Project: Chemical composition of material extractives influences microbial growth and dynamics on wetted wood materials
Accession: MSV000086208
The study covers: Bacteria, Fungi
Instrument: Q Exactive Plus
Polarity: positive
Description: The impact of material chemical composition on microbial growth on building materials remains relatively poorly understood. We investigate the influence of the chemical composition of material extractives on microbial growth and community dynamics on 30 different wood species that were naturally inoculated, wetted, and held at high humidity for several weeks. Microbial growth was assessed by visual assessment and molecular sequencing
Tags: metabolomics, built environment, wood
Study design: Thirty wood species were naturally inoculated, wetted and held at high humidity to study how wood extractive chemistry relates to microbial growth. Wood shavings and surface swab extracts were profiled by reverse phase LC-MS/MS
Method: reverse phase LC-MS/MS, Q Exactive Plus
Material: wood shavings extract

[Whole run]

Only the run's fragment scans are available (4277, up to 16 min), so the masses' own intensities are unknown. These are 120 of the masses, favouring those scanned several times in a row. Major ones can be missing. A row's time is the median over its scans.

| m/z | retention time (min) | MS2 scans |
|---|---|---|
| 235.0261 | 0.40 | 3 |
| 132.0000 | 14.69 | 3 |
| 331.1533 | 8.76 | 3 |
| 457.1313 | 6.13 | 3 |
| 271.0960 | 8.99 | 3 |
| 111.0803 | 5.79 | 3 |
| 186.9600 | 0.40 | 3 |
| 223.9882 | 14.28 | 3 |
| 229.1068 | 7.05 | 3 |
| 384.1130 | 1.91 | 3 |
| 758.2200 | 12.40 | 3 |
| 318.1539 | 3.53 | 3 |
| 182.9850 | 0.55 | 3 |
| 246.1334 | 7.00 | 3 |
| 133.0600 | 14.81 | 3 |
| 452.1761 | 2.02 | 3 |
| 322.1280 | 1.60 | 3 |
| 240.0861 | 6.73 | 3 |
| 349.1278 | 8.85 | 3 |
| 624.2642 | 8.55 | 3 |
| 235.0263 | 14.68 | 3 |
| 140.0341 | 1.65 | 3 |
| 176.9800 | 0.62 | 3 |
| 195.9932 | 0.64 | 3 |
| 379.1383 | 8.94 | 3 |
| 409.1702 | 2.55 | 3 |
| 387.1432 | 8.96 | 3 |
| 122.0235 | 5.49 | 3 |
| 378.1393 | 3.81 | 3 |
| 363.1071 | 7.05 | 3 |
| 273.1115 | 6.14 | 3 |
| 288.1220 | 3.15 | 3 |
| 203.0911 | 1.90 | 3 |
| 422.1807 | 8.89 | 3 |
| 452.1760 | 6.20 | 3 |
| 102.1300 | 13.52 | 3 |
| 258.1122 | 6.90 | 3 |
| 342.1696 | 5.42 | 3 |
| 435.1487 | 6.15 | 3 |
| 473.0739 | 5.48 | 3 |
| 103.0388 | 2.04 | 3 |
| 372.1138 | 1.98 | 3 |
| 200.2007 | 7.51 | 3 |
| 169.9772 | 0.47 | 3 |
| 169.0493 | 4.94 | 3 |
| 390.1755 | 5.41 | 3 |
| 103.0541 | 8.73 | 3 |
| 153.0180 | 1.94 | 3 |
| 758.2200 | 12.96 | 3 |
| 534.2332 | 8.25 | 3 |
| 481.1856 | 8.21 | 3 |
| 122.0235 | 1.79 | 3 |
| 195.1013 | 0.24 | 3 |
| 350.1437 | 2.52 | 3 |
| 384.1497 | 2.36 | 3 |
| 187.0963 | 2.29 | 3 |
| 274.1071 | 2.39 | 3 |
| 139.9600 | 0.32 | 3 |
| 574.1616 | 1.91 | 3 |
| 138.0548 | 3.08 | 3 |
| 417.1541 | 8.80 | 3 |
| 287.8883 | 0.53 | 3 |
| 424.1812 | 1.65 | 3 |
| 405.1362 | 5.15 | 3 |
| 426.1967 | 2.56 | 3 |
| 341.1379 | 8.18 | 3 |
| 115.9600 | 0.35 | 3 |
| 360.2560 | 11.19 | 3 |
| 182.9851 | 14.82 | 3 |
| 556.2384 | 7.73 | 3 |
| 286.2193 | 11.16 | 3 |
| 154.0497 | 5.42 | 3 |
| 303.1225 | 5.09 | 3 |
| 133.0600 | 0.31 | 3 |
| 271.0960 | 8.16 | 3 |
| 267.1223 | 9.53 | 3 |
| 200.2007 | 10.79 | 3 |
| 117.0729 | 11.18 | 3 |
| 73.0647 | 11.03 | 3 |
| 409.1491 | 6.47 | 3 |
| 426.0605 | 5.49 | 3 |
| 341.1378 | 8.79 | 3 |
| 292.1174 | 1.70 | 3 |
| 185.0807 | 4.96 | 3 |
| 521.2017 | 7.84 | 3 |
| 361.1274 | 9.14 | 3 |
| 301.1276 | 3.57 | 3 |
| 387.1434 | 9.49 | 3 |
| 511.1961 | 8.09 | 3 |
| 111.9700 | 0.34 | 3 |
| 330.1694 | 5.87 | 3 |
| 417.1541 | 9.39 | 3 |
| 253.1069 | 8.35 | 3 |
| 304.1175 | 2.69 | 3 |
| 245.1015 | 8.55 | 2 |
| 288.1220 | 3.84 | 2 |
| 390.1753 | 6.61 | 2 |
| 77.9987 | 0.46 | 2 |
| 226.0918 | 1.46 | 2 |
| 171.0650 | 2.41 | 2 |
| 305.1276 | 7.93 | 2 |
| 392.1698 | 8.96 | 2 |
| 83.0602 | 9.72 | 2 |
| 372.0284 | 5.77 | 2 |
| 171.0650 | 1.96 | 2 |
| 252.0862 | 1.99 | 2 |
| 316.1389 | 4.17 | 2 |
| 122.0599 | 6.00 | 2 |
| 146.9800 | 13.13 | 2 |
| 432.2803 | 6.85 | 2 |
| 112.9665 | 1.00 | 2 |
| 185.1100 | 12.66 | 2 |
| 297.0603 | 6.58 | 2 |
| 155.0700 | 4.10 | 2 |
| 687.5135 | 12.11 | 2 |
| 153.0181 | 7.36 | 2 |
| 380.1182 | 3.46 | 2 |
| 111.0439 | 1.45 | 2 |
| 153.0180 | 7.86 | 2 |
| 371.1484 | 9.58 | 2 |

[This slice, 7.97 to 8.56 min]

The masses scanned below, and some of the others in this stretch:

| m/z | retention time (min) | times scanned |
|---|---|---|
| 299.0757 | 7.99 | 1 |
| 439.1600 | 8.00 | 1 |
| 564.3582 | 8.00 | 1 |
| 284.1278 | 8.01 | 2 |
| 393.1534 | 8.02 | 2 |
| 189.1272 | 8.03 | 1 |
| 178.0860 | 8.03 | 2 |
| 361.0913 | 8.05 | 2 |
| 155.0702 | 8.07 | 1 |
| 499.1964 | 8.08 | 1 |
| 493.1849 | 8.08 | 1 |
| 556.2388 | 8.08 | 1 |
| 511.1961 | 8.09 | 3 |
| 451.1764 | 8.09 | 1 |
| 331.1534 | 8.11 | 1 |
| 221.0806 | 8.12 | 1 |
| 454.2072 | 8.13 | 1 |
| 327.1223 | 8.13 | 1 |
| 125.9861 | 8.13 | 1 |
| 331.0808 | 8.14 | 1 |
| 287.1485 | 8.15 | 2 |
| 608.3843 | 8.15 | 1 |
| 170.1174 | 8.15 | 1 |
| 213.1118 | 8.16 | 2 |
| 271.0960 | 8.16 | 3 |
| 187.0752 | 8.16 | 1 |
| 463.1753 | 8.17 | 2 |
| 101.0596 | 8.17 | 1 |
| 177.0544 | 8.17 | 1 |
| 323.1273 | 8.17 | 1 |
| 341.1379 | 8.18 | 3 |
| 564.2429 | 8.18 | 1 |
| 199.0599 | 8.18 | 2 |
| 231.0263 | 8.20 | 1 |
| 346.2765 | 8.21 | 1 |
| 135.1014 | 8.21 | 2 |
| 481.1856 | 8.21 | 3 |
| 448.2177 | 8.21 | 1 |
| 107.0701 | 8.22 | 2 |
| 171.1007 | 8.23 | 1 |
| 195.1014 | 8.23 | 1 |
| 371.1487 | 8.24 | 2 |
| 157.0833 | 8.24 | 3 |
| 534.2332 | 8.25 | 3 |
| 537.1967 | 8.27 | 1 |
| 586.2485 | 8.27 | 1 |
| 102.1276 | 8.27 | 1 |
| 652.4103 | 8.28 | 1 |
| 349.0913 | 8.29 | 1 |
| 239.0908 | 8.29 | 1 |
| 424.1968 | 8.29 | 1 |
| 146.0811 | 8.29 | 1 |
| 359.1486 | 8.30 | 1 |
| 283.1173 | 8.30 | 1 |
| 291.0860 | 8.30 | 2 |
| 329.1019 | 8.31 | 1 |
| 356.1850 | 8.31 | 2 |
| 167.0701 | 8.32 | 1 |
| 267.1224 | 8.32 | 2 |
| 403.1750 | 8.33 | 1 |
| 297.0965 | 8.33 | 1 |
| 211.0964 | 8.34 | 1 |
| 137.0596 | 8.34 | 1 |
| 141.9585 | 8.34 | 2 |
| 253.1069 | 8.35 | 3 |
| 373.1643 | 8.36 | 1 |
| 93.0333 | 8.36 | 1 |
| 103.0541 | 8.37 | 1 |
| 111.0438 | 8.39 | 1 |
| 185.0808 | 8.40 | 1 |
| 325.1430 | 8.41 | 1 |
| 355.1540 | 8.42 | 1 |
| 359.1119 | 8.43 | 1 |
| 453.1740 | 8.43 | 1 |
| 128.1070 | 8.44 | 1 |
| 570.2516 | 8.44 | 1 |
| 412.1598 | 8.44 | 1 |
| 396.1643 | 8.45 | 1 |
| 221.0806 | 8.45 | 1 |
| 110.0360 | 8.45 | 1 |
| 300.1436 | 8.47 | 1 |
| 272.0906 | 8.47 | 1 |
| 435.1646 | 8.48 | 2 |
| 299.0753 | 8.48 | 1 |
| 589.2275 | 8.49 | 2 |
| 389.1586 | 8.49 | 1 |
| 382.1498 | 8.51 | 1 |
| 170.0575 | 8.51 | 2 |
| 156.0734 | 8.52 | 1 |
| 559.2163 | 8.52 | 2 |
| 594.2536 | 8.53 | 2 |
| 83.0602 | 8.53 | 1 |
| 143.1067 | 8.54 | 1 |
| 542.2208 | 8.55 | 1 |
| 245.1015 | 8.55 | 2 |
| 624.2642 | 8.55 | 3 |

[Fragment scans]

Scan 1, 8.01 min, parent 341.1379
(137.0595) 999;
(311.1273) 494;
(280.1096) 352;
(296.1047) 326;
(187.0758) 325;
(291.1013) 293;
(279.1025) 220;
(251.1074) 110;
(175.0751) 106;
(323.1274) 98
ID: Tentatively pinoresinol, COc1cc(C2OCC3C(c4ccc(O)c(OC)c4)OCC23)ccc1O or a related isomer (C20H22O6, [M+H-H2O]+). Estimated probability 0.50.
Ranked candidates for C20H22O6 [M+H-H2O]+:
pinoresinol, COc1cc(C2OCC3C(c4ccc(O)c(OC)c4)OCC23)ccc1O: 0.23
COc1cc(C2c3cc(O)c(OC)cc3CC3C(O)OCC23)ccc1O: 0.06
not listed: 0.71
Assigned peaks:
137.0595: C8H9O2+
175.0751: C11H11O2+
187.0758: C12H11O2+
280.1096: C18H16O3+•
291.1013: C19H15O3+
296.1047: C18H16O4+•
311.1273: C19H19O4+ (loss of CH2O)
323.1274: C20H19O4+ (loss of H2O)

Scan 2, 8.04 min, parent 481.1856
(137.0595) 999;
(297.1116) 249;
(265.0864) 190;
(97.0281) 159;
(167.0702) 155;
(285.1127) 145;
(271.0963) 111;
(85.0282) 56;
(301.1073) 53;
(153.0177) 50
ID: Best ion formula, uncertain: C27H29O8+. Estimated probability 0.86.
Assigned peaks:
85.0282: C4H5O2+
97.0281: C5H5O2+
137.0595: C8H9O2+
153.0177: C7H5O4+
167.0702: C9H11O3+
265.0864: C17H13O3+
271.0963: C16H15O4+
285.1127: C17H17O4+
297.1116: C18H17O4+
301.1073: C17H17O5+

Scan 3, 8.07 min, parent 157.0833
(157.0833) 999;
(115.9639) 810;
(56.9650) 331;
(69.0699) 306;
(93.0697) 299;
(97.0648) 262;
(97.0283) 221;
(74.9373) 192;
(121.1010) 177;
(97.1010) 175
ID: Composition C6H14NaO3+; not identified further. This ion alone may not settle the call. Much of the strong signal is not assigned to this ion.

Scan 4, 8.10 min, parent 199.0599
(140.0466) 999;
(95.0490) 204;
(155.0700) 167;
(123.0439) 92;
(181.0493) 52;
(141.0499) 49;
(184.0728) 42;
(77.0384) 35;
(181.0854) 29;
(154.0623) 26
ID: C9H10O5, seen as [M+H]+. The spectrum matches Syringic acid, COc1cc(C(=O)O)cc(OC)c1O (MSI level 2). Belongs to Benzene and substituted derivatives.
Assigned peaks:
77.0384: C6H5+ phenyl
95.0490: C6H7O+
123.0439: C7H7O2+ (loss of C2H4O3)
140.0466: C7H8O3+•
155.0700: C8H11O3+ (loss of CO2)
181.0493: C9H9O4+ (loss of H2O)

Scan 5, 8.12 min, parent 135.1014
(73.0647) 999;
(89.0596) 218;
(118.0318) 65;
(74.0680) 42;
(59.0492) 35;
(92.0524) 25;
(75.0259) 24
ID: [M+H]+ of C6H14O3, probably 2-(2-Ethoxyethoxy)ethanol, CCOCCOCCO. Estimated probability 0.80. Likely class: Organooxygen compounds.
Ranked candidates for C6H14O3 [M+H]+:
2-(2-Ethoxyethoxy)ethanol, CCOCCOCCO: 0.80
not listed: 0.20
Assigned peaks:
73.0647: C4H9O+ (*CCOCC)
89.0596: C4H9O2+ (loss of C2H6O)

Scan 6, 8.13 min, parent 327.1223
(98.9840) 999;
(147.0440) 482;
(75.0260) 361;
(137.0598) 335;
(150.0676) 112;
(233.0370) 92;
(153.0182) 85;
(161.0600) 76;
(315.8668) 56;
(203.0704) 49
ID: Best ion formula, uncertain: C19H19O5+. This ion alone may not settle the call.

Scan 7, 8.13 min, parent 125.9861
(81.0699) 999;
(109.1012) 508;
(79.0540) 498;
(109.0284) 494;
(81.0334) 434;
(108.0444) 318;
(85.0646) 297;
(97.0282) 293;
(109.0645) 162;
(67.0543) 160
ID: No confident match or formula.

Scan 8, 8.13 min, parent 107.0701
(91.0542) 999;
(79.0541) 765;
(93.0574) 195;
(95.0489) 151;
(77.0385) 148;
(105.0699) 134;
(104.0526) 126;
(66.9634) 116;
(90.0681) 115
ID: Composition C4H11O3+; not identified further. Much of the strong signal is not assigned to this ion.

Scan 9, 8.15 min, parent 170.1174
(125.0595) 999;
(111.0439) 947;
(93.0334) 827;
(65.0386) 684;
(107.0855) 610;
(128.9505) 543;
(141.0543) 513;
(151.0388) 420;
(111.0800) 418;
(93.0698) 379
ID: Likely formula C9H12O2 ([M+NH4]+, ion C9H16NO2+). Estimated probability 0.78.
Assigned peaks:
65.0386: C5H5+
93.0334: C6H5O+
93.0698: C7H9+ (loss of C2H7NO2)
107.0855: C8H11+ (loss of CH5NO2)
111.0439: C6H7O2+ (loss of C3H9N)
111.0800: C7H11O+ (loss of C2H5NO)
125.0595: C7H9O2+ (loss of C2H7N)

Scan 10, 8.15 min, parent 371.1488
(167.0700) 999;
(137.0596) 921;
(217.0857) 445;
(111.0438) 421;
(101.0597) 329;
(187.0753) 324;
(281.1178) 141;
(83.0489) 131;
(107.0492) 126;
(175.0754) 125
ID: [M+H-H2O]+ of C21H24O7; probably Medioresil, COc1cc(C2OCC3C(c4cc(OC)c(O)c(OC)c4)OCC23)ccc1O or a near isomer. Estimated probability 0.81.
Ranked candidates for C21H24O7 [M+H-H2O]+:
Medioresil, COc1cc(C2OCC3C(c4cc(OC)c(O)c(OC)c4)OCC23)ccc1O: 0.20
not listed: 0.80
Assigned peaks:
83.0489: C5H7O+
101.0597: C5H9O2+
107.0492: C7H7O+
111.0438: C6H7O2+
137.0596: C8H9O2+
167.0700: C9H11O3+
175.0754: C11H11O2+
187.0753: C12H11O2+
217.0857: C13H13O3+
281.1178: C18H17O3+ (loss of C3H6O3)

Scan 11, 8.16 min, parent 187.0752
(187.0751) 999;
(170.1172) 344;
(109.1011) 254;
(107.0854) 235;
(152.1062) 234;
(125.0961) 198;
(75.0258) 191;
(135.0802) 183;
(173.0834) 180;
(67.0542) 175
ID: Composition C12H11O2+; not identified further. This ion alone may not settle the call.

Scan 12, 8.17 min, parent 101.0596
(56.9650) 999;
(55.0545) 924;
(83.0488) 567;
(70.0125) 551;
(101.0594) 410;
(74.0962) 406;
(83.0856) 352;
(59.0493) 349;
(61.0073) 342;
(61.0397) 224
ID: Composition C5H9O2+; not identified further. Possibly formed in the source.

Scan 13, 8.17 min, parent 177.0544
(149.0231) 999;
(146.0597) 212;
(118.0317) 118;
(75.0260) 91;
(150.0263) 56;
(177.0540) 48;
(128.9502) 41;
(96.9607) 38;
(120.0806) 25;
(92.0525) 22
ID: [M+H-H2O]+ of C10H10O4; probably Monoethyl phthalate, CCOC(=O)c1ccccc1C(=O)O or a near isomer. Estimated probability 0.87.
Ranked candidates for C10H10O4 [M+H-H2O]+:
Monoethyl phthalate, CCOC(=O)c1ccccc1C(=O)O: 0.30
not listed: 0.70
Assigned peaks:
149.0231: C8H5O3+ (loss of C2H4)
177.0540: C10H9O3+ precursor

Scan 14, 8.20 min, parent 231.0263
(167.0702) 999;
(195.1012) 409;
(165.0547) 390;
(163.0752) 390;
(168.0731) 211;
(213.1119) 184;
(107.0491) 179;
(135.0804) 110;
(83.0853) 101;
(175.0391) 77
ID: Best ion formula, uncertain: C10H8NaO5+. This ion alone may not settle the call. Much of the strong signal is not assigned to this ion.

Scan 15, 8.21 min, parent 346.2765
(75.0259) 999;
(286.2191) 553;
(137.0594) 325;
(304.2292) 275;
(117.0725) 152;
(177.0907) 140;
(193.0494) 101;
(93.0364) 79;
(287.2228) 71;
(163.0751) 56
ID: Mass differences fit C3H6 to 304.2292.

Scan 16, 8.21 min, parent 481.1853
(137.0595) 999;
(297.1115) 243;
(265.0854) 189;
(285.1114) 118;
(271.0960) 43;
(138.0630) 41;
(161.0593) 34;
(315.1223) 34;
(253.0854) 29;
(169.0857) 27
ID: Best ion formula, uncertain: C27H29O8+. Estimated probability 0.86.
Assigned peaks:
137.0595: C8H9O2+
265.0854: C17H13O3+
271.0960: C16H15O4+
285.1114: C17H17O4+
297.1115: C18H17O4+

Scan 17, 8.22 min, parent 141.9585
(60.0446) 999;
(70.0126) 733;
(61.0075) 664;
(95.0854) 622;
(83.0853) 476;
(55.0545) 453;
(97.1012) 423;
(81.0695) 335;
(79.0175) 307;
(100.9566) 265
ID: Probably not a sample metabolite as such: iron adduct ion, FeC3H4NO2+. This scan alone may not settle the call. Estimated probability 0.95.

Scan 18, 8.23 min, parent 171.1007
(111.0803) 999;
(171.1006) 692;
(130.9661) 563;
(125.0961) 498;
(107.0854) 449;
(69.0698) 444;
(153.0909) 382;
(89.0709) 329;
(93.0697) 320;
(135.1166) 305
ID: Likely formula C9H14O3 ([M+H]+, ion C9H15O3+). Estimated probability 0.73.
Assigned peaks:
69.0698: C5H9+
93.0697: C7H9+ (loss of C2H6O3)
107.0854: C8H11+ (loss of CH2O2 + H2O)
111.0803: C7H11O+ (loss of C2H4O2)
125.0961: C8H13O+ (loss of CH2O2)
153.0909: C9H13O2+ (loss of H2O)
171.1006: C9H15O3+ precursor

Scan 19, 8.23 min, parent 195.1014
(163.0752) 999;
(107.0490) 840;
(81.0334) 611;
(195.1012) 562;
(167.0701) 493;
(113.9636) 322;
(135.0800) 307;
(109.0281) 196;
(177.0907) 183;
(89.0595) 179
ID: Composition C11H15O3+; not identified further. This scan alone may not settle the call. Estimated probability 0.98.
Assigned peaks:
81.0334: C5H5O+
107.0490: C7H7O+ (loss of C4H8O2)
109.0281: C6H5O2+ (loss of C5H10O)
135.0800: C9H11O+ (loss of C2H4O2)
163.0752: C10H11O2+ (loss of CH4O)
167.0701: C9H11O3+ (loss of C2H4)
177.0907: C11H13O2+ (loss of H2O)
195.1012: C11H15O3+ precursor

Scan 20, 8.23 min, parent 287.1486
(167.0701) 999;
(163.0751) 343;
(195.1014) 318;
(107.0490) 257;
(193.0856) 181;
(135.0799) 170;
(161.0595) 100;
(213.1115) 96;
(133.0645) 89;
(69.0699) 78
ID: Likely formula C14H22O6 ([M+H]+, ion C14H23O6+). Estimated probability 0.84.
Ranked candidates for C14H22O6 [M+H]+:
COc1cc(CCCO)cc(OC)c1OC(CO)CO: 0.17
not listed: 0.83
Assigned peaks:
69.0699: C5H9+
107.0490: C7H7O+
133.0645: C9H9O+
135.0799: C9H11O+
167.0701: C9H11O3+
193.0856: C11H13O3+
195.1014: C11H15O3+ (loss of C3H8O3)
213.1115: C11H17O4+ (loss of C3H6O2)

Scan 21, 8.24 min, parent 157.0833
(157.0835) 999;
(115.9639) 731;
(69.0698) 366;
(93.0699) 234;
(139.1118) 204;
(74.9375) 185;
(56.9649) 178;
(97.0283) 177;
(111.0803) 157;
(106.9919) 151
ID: Composition C6H14NaO3+; not identified further. This ion alone may not settle the call. Much of the strong signal is not assigned to this ion.

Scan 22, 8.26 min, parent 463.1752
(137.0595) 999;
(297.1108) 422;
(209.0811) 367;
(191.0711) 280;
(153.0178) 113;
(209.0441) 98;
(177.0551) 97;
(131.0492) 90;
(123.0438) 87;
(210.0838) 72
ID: Best ion formula, uncertain: C27H27O7+. This ion alone may not settle the call. Estimated probability 0.81.
Assigned peaks:
123.0438: C7H7O2+
131.0492: C9H7O+
137.0595: C8H9O2+
153.0178: C7H5O4+
177.0551: C10H9O3+
209.0441: C10H9O5+
209.0811: C11H13O4+
297.1108: C18H17O4+

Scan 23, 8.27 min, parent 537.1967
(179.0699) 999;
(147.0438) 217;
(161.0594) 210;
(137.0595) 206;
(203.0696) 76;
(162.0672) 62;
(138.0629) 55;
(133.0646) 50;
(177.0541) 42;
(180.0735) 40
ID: Likely formula C26H32O12 ([M+H]+, ion C26H33O12+). Estimated probability 0.74.
Assigned peaks:
133.0646: C9H9O+
137.0595: C8H9O2+
147.0438: C9H7O2+
161.0594: C10H9O2+
177.0541: C10H9O3+
179.0699: C10H11O3+
203.0696: C12H11O3+

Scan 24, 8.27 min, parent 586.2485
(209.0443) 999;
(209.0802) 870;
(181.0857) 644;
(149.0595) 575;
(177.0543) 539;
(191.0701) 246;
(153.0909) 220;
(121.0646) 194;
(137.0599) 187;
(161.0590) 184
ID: Tentatively Citrusin B, COc1cc(C(O)C(CO)Oc2c(OC)cc(C=CCO)cc2OC)ccc1OC1OC(CO)C(O)C(O)C1O or a related isomer (C27H36O13, [M+NH4]+). Estimated probability 0.52.
Ranked candidates for C27H36O13 [M+NH4]+:
Citrusin B, COc1cc(C(O)C(CO)Oc2c(OC)cc(C=CCO)cc2OC)ccc1OC1OC(CO)C(O)C(O)C1O: 0.29
Guaiacylglycerol beta-sinapyl ether 7-O-glucoside, COc1cc(C(OC2OC(CO)C(O)C(O)C2O)C(CO)Oc2c(OC)cc(C=CCO)cc2OC)ccc1O: 0.11
COc1cc(C(O)C(CO)Oc2c(OC)cc(C=CCOC3OC(CO)C(O)C(O)C3O)cc2OC)ccc1O: 0.03
not listed: 0.57
Assigned peaks:
121.0646: C8H9O+
137.0599: C8H9O2+
149.0595: C9H9O2+
153.0909: C9H13O2+
161.0590: C10H9O2+
177.0543: C10H9O3+
181.0857: C10H13O3+
191.0701: C11H11O3+
209.0443: C10H9O5+
209.0802: C11H13O4+

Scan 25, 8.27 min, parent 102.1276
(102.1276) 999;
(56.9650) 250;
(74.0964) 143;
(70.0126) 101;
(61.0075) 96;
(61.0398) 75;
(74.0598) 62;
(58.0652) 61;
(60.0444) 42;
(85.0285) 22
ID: Composition C6H16N+; not identified further.

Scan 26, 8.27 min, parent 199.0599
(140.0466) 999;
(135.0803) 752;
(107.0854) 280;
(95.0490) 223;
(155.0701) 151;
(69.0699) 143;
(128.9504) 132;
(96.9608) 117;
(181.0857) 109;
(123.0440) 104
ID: Tentatively Syringic acid, COc1cc(C(=O)O)cc(OC)c1O or a related isomer (C9H10O5, [M+H]+). Estimated probability 0.52. Likely class: Benzene and substituted derivatives.
Ranked candidates for C9H10O5 [M+H]+:
Syringic acid, COc1cc(C(=O)O)cc(OC)c1O: 0.42
3-Hydroxy-4,5-dimethoxybenzoic acid, COc1cc(C(=O)O)cc(O)c1OC: 0.11
not listed: 0.47
Assigned peaks:
69.0699: C5H9+
95.0490: C6H7O+
123.0440: C7H7O2+ (loss of C2H4O3)
140.0466: C7H8O3+•
155.0701: C8H11O3+ (loss of CO2)

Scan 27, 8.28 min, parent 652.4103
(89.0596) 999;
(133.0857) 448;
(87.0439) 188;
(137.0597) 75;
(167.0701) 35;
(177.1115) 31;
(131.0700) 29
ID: [M+NH4]+ of C28H58O15, probably HO-PEG14-OH, OCCOCCOCCOCCOCCOCCOCCOCCOCCOCCOCCOCCOCCOCCO. Estimated probability 0.85. Likely class: Organooxygen compounds.
Ranked candidates for C28H58O15 [M+NH4]+:
HO-PEG14-OH, OCCOCCOCCOCCOCCOCCOCCOCCOCCOCCOCCOCCOCCOCCO: 0.85
not listed: 0.15
Assigned peaks:
87.0439: C4H7O2+
89.0596: C4H9O2+ (*CCOCCO)
133.0857: C6H13O3+ (*CCOCCOCCO)
137.0597: C8H9O2+

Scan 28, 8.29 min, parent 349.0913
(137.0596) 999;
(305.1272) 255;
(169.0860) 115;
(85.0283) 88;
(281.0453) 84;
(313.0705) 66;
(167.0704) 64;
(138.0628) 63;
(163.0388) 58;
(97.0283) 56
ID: Best ion formula, uncertain: C17H17O8+. Estimated probability 0.81.
Assigned peaks:
85.0283: C4H5O2+
97.0283: C5H5O2+
137.0596: C8H9O2+
163.0388: C9H7O3+
167.0704: C9H11O3+
169.0860: C9H13O3+
313.0705: C17H13O6+ (loss of 2 H2O)

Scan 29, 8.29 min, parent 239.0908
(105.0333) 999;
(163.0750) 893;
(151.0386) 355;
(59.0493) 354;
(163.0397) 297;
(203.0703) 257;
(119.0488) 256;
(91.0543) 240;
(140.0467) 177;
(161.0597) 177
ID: Likely formula C12H14O5 ([M+H]+, ion C12H15O5+). This scan alone may not settle the call. Estimated probability 0.75.
Assigned peaks:
59.0493: C3H7O+
91.0543: C7H7+
105.0333: C7H5O+
119.0488: C8H7O+
140.0467: C7H8O3+•
151.0386: C8H7O3+ (loss of C4H8O2)
161.0597: C10H9O2+ (loss of C2H6O3)
163.0397: C9H7O3+ (loss of C3H8O2)
163.0750: C10H11O2+ (loss of C2H4O3)
203.0703: C12H11O3+ (loss of 2 H2O)

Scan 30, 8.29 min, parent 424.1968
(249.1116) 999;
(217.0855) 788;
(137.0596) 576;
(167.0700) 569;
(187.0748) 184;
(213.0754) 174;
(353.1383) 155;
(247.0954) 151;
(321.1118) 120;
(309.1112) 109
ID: Likely formula C21H26O8 ([M+NH4]+, ion C21H30NO8+). Estimated probability 0.96.
Assigned peaks:
137.0596: C8H9O2+
167.0700: C9H11O3+
187.0748: C12H11O2+
213.0754: C10H13O5+
217.0855: C13H13O3+
247.0954: C14H15O4+
249.1116: C14H17O4+
309.1112: C19H17O4+
321.1118: C20H17O4+
353.1383: C21H21O5+

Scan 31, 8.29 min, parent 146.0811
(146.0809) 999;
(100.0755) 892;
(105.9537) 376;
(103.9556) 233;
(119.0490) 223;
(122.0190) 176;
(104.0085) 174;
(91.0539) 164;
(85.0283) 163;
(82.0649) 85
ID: Likely formula C6H11NO3 ([M+H]+, ion C6H12NO3+).

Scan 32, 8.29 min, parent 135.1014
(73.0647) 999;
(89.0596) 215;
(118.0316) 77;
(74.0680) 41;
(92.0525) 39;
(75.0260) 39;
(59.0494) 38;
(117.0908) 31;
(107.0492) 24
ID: [M+H]+ of C6H14O3, probably 2-(2-Ethoxyethoxy)ethanol, CCOCCOCCO. Estimated probability 0.80. Likely class: Organooxygen compounds.
Ranked candidates for C6H14O3 [M+H]+:
2-(2-Ethoxyethoxy)ethanol, CCOCCOCCO: 0.80
not listed: 0.20
Assigned peaks:
73.0647: C4H9O+ (*CCOCC)
89.0596: C4H9O2+ (loss of C2H6O)

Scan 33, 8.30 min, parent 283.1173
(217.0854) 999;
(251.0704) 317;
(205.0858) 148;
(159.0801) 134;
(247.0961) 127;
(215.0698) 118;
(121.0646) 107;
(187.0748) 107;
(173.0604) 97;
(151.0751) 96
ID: Likely formula C14H18O6 ([M+H]+, ion C14H19O6+). Estimated probability 0.85.
Assigned peaks:
121.0646: C8H9O+
151.0751: C9H11O2+
159.0801: C11H11O+
173.0604: C11H9O2+
187.0748: C12H11O2+
205.0858: C12H13O3+ (loss of C2H6O3)
215.0698: C13H11O3+
217.0854: C13H13O3+
247.0961: C14H15O4+ (loss of 2 H2O)

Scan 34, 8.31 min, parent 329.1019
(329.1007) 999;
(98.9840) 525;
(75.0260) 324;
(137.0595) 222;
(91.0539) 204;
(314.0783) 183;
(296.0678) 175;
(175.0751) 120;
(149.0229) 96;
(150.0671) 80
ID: Composition C18H17O6+; not identified further. This scan alone may not settle the call. Estimated probability 0.91.
Assigned peaks:
91.0539: C7H7+
137.0595: C8H9O2+
149.0229: C8H5O3+
150.0671: C9H10O2+•
175.0751: C11H11O2+
296.0678: C17H12O5+•
314.0783: C17H14O6+•
329.1007: C18H17O6+ precursor

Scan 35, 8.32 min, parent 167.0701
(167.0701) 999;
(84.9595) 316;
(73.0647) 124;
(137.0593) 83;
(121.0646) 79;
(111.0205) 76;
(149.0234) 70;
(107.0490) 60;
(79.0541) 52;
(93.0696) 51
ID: Likely formula C9H10O3 ([M+H]+, ion C9H11O3+).

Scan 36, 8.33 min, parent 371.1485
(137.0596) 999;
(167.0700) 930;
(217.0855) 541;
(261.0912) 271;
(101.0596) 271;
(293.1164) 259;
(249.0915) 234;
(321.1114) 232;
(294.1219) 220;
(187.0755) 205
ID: Appears at about the same time as scan 30, and together they fit one molecule, C21H26O8, as [M+NH4]+ there and [M+H-2H2O]+ here. The ion is then C21H23O6+.
Assigned peaks:
101.0596: C5H9O2+
137.0596: C8H9O2+
167.0700: C9H11O3+
187.0755: C12H11O2+
217.0855: C13H13O3+
249.0915: C17H13O2+
261.0912: C18H13O2+
293.1164: C19H17O3+ (loss of C2H6O3)
321.1114: C20H17O4+

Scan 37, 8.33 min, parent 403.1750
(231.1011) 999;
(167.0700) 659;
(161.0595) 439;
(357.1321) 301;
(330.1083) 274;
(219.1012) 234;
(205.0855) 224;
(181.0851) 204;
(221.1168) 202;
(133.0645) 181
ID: Composition C22H27O7+; not identified further. Estimated probability 1.00.
Assigned peaks:
133.0645: C9H9O+
161.0595: C10H9O2+
167.0700: C9H11O3+
181.0851: C10H13O3+
205.0855: C12H13O3+
219.1012: C13H15O3+
221.1168: C13H17O3+
231.1011: C14H15O3+
330.1083: C18H18O6+•
357.1321: C20H21O6+ (loss of C2H6O)

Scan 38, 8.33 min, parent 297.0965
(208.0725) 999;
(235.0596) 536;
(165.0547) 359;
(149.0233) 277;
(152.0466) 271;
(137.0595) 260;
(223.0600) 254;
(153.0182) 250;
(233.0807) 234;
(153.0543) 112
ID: Likely formula C14H16O7 ([M+H]+, ion C14H17O7+). Estimated probability 0.84.
Assigned peaks:
137.0595: C8H9O2+
149.0233: C8H5O3+
152.0466: C8H8O3+•
153.0182: C7H5O4+
153.0543: C8H9O3+
165.0547: C9H9O3+
208.0725: C11H12O4+•
223.0600: C11H11O5+ (loss of C3H6O2)
233.0807: C13H13O4+ (loss of CH2O2 + H2O)
235.0596: C12H11O5+ (loss of C2H6O2)

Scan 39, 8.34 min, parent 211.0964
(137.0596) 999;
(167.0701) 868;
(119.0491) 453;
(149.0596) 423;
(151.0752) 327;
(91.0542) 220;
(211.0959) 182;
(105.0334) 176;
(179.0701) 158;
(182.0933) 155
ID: Composition C11H15O4+; not identified further. This scan alone may not settle the call. Estimated probability 0.97.
Assigned peaks:
91.0542: C7H7+
105.0334: C7H5O+
119.0491: C8H7O+ (loss of C3H8O3)
137.0596: C8H9O2+ (loss of C3H6O2)
149.0596: C9H9O2+ (loss of C2H6O2)
151.0752: C9H11O2+ (loss of C2H4O2)
167.0701: C9H11O3+ (loss of C2H4O)
179.0701: C10H11O3+ (loss of CH4O)
182.0933: C10H14O3+•
211.0959: C11H15O4+ precursor

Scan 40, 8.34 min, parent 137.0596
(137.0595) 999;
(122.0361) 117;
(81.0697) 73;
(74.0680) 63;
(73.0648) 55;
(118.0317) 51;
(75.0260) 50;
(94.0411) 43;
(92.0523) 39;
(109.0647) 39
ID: Composition C8H9O2+; not identified further. Estimated probability 0.99.
Assigned peaks:
81.0697: C6H9+ (loss of C2O2)
94.0411: C6H6O+•
109.0647: C7H9O+ (loss of CO)
122.0361: C7H6O2+•
137.0595: C8H9O2+ precursor

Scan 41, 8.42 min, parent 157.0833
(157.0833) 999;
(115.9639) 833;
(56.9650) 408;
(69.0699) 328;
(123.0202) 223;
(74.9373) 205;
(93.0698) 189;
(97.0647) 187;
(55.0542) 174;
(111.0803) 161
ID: Composition C6H14NaO3+; not identified further. This ion alone may not settle the call. Much of the strong signal is not assigned to this ion.

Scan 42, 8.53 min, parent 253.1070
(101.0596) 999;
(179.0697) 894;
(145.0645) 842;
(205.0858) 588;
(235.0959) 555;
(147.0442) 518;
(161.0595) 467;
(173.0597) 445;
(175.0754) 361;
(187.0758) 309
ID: Likely formula C13H16O5 ([M+H]+, ion C13H17O5+). Estimated probability 0.97.
Assigned peaks:
101.0596: C5H9O2+
145.0645: C10H9O+
147.0442: C9H7O2+
161.0595: C10H9O2+ (loss of C3H8O3)
173.0597: C11H9O2+
175.0754: C11H11O2+ (loss of C2H6O3)
179.0697: C10H11O3+ (loss of C3H6O2)
187.0758: C12H11O2+
205.0858: C12H13O3+ (loss of CH4O2)
235.0959: C13H15O4+ (loss of H2O)

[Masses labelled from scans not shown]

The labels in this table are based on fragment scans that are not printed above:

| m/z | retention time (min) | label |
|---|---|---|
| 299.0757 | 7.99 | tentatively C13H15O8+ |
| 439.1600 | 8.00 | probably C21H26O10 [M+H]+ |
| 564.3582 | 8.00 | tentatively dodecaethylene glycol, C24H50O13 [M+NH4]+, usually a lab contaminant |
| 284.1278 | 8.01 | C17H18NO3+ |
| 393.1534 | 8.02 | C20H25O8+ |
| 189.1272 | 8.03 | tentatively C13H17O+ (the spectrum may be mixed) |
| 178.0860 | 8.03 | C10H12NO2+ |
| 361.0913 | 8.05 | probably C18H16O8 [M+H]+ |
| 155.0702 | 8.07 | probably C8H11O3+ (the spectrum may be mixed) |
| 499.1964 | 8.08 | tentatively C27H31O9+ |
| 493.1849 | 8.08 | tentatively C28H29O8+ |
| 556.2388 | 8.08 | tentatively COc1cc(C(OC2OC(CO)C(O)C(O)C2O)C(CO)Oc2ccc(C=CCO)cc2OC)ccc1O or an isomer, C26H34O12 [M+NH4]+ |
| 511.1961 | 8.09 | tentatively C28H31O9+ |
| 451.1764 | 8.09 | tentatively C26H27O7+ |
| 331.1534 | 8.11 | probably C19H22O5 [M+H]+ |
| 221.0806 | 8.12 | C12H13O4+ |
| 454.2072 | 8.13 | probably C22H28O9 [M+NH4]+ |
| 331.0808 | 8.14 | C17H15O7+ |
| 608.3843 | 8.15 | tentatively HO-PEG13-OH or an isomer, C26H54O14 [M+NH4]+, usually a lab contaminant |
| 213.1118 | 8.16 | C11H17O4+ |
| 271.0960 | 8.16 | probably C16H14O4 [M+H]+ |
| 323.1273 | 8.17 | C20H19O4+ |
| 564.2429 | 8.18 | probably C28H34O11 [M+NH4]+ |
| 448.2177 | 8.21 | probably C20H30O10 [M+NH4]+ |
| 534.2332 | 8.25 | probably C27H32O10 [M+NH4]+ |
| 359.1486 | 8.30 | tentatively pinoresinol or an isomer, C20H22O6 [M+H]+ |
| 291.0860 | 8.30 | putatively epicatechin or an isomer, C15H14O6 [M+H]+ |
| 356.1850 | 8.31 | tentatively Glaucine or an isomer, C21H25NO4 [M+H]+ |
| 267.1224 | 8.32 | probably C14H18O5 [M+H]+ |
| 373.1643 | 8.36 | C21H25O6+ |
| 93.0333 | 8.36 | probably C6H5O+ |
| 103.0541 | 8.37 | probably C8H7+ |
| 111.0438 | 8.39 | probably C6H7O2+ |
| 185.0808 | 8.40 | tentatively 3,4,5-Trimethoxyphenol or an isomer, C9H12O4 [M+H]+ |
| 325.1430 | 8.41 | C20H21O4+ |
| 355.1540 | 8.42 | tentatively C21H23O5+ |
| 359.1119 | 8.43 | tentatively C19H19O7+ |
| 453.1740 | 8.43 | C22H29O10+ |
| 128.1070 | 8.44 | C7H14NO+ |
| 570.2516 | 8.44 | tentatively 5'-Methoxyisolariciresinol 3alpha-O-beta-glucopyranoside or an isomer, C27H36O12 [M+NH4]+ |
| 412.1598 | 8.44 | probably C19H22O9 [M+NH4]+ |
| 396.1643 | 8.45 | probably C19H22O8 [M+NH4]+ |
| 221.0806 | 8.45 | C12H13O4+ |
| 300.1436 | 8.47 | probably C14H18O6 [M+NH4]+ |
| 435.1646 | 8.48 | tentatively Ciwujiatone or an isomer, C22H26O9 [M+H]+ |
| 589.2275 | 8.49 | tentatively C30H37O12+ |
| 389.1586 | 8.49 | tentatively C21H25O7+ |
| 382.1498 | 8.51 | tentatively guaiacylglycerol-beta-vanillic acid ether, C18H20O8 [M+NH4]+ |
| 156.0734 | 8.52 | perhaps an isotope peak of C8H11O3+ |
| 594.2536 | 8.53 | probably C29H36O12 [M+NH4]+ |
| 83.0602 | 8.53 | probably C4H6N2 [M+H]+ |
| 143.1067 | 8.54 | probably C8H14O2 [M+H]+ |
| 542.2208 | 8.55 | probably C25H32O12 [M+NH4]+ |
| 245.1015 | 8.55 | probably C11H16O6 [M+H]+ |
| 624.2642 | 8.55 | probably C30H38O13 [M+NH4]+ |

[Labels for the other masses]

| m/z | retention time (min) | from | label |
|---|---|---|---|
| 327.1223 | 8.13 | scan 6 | tentatively C19H19O5+ |
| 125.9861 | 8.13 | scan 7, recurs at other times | unlabelled (perhaps background, or a peak's tail) |
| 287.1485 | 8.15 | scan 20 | probably C14H22O6 [M+H]+ |
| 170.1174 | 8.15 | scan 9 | probably C9H12O2 [M+NH4]+ |
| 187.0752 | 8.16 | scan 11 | probably C12H11O2+ |
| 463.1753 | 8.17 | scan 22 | tentatively C27H27O7+ |
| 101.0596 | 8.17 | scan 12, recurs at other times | probably C5H9O2+ (perhaps background, or a peak's tail) |
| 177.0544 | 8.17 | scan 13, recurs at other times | likely Monoethyl phthalate or an isomer, C10H10O4 [M+H-H2O]+, usually a lab contaminant (perhaps background, or a peak's tail) |
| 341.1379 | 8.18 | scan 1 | tentatively pinoresinol or an isomer, C20H22O6 [M+H-H2O]+ |
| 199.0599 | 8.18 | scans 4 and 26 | putatively Syringic acid, C9H10O5 [M+H]+ |
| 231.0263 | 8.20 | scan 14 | tentatively C10H8NaO5+ (the spectrum may be mixed) |
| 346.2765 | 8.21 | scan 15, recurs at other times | unlabelled (perhaps background, or a peak's tail) |
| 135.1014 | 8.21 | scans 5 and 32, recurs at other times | likely 2-(2-Ethoxyethoxy)ethanol, C6H14O3 [M+H]+, usually a lab contaminant (perhaps background, or a peak's tail) |
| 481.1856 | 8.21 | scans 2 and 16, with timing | probably [M+H-2H2O]+ of the molecule that gives 534.2332 (C27H32O10) |
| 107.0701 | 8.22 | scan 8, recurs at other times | probably C4H11O3+ (the spectrum may be mixed) (perhaps background, or a peak's tail) |
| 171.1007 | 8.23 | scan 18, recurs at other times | probably C9H14O3 [M+H]+ (perhaps background, or a peak's tail) |
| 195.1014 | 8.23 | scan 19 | probably C11H15O3+ |
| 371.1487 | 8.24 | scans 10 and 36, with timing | likely Medioresil or an isomer, C21H24O7 [M+H-H2O]+, though it may just be [M+H-2H2O]+ of the molecule that gives 424.1968 (C21H26O8) |
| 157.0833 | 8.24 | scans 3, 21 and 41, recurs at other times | probably C6H14NaO3+ (the spectrum may be mixed) (perhaps background, or a peak's tail) |
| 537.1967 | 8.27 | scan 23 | probably C26H32O12 [M+H]+ |
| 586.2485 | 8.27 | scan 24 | tentatively Citrusin B or an isomer, C27H36O13 [M+NH4]+ |
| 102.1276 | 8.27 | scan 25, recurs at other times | probably C6H16N+ (perhaps background, or a peak's tail) |
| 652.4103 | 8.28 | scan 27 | likely HO-PEG14-OH, C28H58O15 [M+NH4]+, usually a lab contaminant |
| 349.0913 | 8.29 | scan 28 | tentatively C17H17O8+ |
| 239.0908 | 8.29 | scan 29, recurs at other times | probably C12H14O5 [M+H]+ (perhaps background, or a peak's tail) |
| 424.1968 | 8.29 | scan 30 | probably C21H26O8 [M+NH4]+ |
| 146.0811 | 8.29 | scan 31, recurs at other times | probably C6H11NO3 [M+H]+ (perhaps background, or a peak's tail) |
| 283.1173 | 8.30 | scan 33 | probably C14H18O6 [M+H]+ |
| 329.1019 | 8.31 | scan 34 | probably C18H17O6+ |
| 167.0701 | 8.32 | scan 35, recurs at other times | probably C9H10O3 [M+H]+ (perhaps background, or a peak's tail) |
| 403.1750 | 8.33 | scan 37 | C22H27O7+ |
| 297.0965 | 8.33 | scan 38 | probably C14H16O7 [M+H]+ |
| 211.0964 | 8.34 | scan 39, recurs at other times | probably C11H15O4+ (perhaps background, or a peak's tail) |
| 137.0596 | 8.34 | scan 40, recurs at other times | C8H9O2+ (perhaps background, or a peak's tail) |
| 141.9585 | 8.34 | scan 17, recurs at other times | probably an iron adduct ion (perhaps background, or a peak's tail) |
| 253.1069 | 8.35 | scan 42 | probably C13H16O5 [M+H]+ |
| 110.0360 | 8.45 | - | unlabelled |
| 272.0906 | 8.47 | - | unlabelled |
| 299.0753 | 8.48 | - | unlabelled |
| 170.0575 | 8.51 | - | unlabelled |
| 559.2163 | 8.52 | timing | probably [M+H-H2O]+ of the molecule that gives 594.2536 (C29H36O12) |

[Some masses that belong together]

- At 8.25 min, 2 masses probably come from one molecule, C27H32O10: 534.2332 [M+NH4]+ and 481.1856 [M+H-2H2O]+.
- At 8.53 min, 2 masses probably come from one molecule, C29H36O12: 594.2536 [M+NH4]+ and 559.2163 [M+H-H2O]+.